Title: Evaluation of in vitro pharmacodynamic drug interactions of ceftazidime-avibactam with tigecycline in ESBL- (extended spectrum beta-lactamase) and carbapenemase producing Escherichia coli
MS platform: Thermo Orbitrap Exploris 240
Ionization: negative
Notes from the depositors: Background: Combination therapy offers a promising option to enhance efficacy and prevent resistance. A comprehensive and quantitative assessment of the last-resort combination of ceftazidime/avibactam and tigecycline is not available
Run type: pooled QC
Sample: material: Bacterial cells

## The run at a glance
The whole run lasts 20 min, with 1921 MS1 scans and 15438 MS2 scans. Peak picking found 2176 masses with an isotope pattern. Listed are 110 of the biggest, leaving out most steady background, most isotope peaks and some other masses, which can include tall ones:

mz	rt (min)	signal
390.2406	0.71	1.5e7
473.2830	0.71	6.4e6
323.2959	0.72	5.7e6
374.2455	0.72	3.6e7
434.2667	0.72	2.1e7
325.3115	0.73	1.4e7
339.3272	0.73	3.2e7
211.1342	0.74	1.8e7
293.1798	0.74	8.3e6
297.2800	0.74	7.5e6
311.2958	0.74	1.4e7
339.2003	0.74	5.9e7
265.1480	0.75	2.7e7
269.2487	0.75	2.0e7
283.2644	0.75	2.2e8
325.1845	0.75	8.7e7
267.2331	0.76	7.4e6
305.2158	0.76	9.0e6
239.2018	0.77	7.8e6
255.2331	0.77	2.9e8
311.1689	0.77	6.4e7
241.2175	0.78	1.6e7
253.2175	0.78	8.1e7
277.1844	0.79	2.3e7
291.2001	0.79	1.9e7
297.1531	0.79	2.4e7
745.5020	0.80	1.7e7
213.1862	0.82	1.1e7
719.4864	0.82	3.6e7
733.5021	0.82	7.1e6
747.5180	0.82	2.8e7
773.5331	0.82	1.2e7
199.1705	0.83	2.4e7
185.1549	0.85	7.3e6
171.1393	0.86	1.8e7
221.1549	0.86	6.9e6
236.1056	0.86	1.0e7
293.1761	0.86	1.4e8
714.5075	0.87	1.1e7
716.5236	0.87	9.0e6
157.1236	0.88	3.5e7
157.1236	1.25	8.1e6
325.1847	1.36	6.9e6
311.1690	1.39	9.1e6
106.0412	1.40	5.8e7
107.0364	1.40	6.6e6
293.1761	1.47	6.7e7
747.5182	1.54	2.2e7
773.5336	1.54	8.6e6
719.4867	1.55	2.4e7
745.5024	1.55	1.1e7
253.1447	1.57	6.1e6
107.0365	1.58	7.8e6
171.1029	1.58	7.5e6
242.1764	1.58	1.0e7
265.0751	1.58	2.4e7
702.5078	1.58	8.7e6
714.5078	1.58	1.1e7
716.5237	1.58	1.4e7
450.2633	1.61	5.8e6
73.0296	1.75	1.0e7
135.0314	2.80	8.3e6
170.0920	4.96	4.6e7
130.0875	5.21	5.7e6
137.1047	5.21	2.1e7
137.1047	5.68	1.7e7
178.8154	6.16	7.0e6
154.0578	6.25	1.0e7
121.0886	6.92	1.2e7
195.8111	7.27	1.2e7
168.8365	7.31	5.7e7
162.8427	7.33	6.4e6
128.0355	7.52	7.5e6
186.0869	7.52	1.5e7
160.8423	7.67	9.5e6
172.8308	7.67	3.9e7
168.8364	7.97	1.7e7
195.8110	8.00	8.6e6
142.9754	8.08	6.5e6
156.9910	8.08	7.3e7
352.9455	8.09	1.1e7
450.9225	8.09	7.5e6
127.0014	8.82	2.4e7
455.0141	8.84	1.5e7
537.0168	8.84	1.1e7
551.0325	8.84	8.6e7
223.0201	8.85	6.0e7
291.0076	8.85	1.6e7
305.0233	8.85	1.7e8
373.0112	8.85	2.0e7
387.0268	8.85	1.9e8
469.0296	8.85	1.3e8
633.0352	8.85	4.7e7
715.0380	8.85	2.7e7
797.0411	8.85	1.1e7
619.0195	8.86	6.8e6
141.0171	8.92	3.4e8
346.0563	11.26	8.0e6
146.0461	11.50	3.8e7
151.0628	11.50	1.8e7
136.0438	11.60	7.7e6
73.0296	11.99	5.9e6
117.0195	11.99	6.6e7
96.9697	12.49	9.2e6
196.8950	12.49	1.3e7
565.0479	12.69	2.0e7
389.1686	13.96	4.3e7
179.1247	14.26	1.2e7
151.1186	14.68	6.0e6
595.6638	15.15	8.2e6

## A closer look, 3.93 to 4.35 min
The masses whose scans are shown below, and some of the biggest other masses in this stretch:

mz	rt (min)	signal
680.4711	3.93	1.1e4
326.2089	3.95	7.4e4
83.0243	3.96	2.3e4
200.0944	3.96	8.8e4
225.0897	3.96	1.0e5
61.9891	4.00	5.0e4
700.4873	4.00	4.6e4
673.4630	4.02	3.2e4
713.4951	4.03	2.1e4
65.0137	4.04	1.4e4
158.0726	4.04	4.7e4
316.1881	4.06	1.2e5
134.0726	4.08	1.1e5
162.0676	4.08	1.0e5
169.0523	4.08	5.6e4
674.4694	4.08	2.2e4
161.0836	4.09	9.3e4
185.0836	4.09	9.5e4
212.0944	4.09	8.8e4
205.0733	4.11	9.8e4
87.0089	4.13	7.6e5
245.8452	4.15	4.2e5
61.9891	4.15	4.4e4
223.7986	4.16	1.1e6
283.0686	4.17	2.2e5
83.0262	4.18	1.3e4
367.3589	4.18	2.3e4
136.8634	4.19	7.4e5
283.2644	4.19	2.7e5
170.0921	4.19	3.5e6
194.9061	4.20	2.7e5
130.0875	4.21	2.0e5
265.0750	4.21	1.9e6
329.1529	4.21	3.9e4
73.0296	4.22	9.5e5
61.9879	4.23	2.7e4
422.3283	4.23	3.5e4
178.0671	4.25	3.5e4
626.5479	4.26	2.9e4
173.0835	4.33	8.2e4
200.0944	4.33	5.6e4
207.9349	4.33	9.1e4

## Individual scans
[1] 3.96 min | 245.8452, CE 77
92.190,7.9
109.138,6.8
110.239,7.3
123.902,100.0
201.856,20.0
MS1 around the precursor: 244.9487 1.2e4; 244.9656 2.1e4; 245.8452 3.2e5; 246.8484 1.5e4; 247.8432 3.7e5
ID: Likely inorganic or metal-containing ion. A better scan would help confirm this. Estimated probability 0.78.

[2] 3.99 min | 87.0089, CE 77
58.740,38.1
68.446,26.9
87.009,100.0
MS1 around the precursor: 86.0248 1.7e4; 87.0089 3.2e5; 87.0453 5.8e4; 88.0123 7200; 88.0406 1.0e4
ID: Ion formula C3H3O3-; adduct and structure open. A better scan would help confirm this.

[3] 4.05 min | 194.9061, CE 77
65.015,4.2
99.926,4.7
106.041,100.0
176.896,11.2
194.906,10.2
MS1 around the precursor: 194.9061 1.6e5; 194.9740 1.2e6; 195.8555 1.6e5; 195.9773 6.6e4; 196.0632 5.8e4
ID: Likely inorganic or metal-containing ion. Estimated probability 0.80. The spectrum may be mixed.

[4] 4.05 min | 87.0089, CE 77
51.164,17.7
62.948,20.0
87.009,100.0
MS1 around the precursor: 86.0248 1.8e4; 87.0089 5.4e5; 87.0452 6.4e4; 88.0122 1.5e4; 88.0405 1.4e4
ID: Ion formula C3H3O3-; adduct and structure open. A better scan would help confirm this.

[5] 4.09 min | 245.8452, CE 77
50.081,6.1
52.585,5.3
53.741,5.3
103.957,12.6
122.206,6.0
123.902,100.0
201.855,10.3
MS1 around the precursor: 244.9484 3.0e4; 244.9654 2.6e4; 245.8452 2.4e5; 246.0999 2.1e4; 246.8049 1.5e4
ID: Likely inorganic or metal-containing ion. Estimated probability 0.80.

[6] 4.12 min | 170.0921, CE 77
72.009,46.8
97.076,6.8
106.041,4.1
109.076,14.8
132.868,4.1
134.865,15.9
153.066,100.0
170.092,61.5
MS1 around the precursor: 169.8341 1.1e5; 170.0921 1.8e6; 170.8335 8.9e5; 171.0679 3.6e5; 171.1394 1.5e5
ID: Neutral losses: NH3 to 153.066.

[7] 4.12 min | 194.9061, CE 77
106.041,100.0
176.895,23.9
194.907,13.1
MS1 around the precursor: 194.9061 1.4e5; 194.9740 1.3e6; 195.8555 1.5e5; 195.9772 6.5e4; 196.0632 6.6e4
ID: Likely inorganic or metal-containing ion. A better scan would help confirm this. Estimated probability 0.78. The spectrum may be mixed.

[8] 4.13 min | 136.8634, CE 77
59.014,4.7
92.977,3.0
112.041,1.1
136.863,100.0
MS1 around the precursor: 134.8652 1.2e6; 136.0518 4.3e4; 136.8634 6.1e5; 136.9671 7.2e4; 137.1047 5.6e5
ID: Likely inorganic or metal-containing ion. A better scan would help confirm this. Estimated probability 0.78. The spectrum may be mixed.

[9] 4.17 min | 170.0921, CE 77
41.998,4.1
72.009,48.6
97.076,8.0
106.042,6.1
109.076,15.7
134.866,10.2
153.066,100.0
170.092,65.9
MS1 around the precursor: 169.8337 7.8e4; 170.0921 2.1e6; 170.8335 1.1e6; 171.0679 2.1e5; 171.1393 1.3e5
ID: Neutral losses: NH3 to 153.066.

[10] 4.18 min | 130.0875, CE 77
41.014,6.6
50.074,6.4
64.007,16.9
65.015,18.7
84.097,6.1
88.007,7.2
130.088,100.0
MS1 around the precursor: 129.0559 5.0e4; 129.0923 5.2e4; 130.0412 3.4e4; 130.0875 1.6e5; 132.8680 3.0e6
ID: Ion formula probably C6H12NO2-.

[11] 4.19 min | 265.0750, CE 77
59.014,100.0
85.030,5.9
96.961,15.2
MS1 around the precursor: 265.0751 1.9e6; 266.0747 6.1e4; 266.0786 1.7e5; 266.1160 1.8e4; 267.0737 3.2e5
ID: C10H17O6S-; most likely C10H18O6S as [M-H]-. No structure assigned. A better scan would help confirm this. Estimated probability 0.71.
Peaks:
96.961 HO4S- (loss of C10H16O2)
85.030 C4H5O2- (loss of C6H12O4S)
59.014 C2H3O2-

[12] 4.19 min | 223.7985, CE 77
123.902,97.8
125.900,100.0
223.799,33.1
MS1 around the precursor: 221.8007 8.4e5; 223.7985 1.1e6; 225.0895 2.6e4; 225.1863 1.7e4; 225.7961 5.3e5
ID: Likely inorganic or metal-containing ion. A better scan would help confirm this. Estimated probability 0.78.

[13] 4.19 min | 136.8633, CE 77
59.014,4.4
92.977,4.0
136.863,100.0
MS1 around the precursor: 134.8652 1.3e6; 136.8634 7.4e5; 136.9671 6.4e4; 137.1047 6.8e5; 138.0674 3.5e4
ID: Likely inorganic or metal-containing ion. A better scan would help confirm this. Estimated probability 0.78. The spectrum may be mixed.

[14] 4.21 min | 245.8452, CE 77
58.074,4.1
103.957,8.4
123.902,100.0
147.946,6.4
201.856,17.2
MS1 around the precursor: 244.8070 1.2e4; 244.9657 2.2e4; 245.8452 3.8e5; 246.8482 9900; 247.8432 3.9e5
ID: Likely inorganic or metal-containing ion. Estimated probability 0.80.

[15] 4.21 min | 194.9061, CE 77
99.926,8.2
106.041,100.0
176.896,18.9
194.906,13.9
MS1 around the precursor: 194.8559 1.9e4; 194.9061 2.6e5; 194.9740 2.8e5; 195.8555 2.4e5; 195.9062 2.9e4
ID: Likely inorganic or metal-containing ion. Estimated probability 0.80. The spectrum may be mixed.

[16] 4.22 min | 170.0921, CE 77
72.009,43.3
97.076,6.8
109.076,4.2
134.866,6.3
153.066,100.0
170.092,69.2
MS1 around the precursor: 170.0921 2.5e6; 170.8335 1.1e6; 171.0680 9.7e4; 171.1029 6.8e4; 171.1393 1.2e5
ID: Neutral losses: NH3 to 153.066.

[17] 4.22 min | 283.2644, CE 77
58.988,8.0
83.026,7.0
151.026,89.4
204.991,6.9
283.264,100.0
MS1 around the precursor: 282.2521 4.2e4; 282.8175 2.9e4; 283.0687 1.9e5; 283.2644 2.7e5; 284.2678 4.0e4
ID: Ion formula C18H35O2-; adduct and structure open.

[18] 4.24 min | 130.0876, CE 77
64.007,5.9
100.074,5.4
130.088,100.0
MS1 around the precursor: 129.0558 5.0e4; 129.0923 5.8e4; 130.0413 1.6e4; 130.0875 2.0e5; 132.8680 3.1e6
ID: Ion formula C6H12NO2-; adduct and structure open. A better scan would help confirm this.

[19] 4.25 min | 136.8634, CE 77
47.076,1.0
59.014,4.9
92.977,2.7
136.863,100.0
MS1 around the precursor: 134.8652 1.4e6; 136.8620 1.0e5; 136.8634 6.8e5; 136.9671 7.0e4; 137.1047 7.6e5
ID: Likely inorganic or metal-containing ion. A better scan would help confirm this. Estimated probability 0.78. The spectrum may be mixed.

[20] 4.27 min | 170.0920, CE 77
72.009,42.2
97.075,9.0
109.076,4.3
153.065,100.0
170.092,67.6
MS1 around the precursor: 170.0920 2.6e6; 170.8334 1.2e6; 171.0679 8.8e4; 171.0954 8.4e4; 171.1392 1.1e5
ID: Neutral losses: NH3 to 153.065.

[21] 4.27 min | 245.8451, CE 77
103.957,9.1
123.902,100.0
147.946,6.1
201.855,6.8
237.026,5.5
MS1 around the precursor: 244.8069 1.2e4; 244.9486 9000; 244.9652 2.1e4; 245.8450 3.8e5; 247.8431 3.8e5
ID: Likely inorganic or metal-containing ion. Estimated probability 0.80.

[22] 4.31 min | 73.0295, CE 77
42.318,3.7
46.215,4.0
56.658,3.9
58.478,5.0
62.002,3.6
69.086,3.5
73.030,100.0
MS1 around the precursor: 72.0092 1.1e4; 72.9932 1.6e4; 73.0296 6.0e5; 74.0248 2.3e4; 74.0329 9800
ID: Ion formula C3H5O2-; adduct and structure open. A better scan would help confirm this.

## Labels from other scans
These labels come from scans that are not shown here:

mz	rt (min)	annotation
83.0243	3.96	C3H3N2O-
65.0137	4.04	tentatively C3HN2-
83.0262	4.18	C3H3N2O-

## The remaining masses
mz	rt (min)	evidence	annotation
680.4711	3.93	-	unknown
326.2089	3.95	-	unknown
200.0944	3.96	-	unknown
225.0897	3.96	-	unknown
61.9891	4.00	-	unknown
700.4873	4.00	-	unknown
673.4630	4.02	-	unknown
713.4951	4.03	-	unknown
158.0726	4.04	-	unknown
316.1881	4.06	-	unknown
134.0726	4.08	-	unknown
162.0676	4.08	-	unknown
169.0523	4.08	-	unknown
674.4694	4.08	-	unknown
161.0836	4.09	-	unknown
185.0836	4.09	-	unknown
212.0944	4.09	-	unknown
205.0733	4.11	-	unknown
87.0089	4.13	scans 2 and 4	probably C3H3O3-
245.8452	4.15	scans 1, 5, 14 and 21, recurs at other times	probably an inorganic or metal-containing ion (perhaps background, or a peak's tail)
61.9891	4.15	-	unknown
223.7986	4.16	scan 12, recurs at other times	probably an inorganic or metal-containing ion (perhaps background, or a peak's tail)
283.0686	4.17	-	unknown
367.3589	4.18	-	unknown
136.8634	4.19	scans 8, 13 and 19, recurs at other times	probably an inorganic or metal-containing ion (perhaps background, or a peak's tail)
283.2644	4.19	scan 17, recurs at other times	probably C18H35O2- (perhaps background, or a peak's tail)
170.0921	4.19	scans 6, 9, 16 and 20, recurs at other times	unknown (perhaps background, or a peak's tail)
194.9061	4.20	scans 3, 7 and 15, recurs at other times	probably an inorganic or metal-containing ion (perhaps background, or a peak's tail)
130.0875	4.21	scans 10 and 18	tentatively C6H12NO2-
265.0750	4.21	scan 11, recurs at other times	probably C10H18O6S [M-H]- (perhaps background, or a peak's tail)
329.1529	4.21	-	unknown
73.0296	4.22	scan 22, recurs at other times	probably C3H5O2- (perhaps background, or a peak's tail)
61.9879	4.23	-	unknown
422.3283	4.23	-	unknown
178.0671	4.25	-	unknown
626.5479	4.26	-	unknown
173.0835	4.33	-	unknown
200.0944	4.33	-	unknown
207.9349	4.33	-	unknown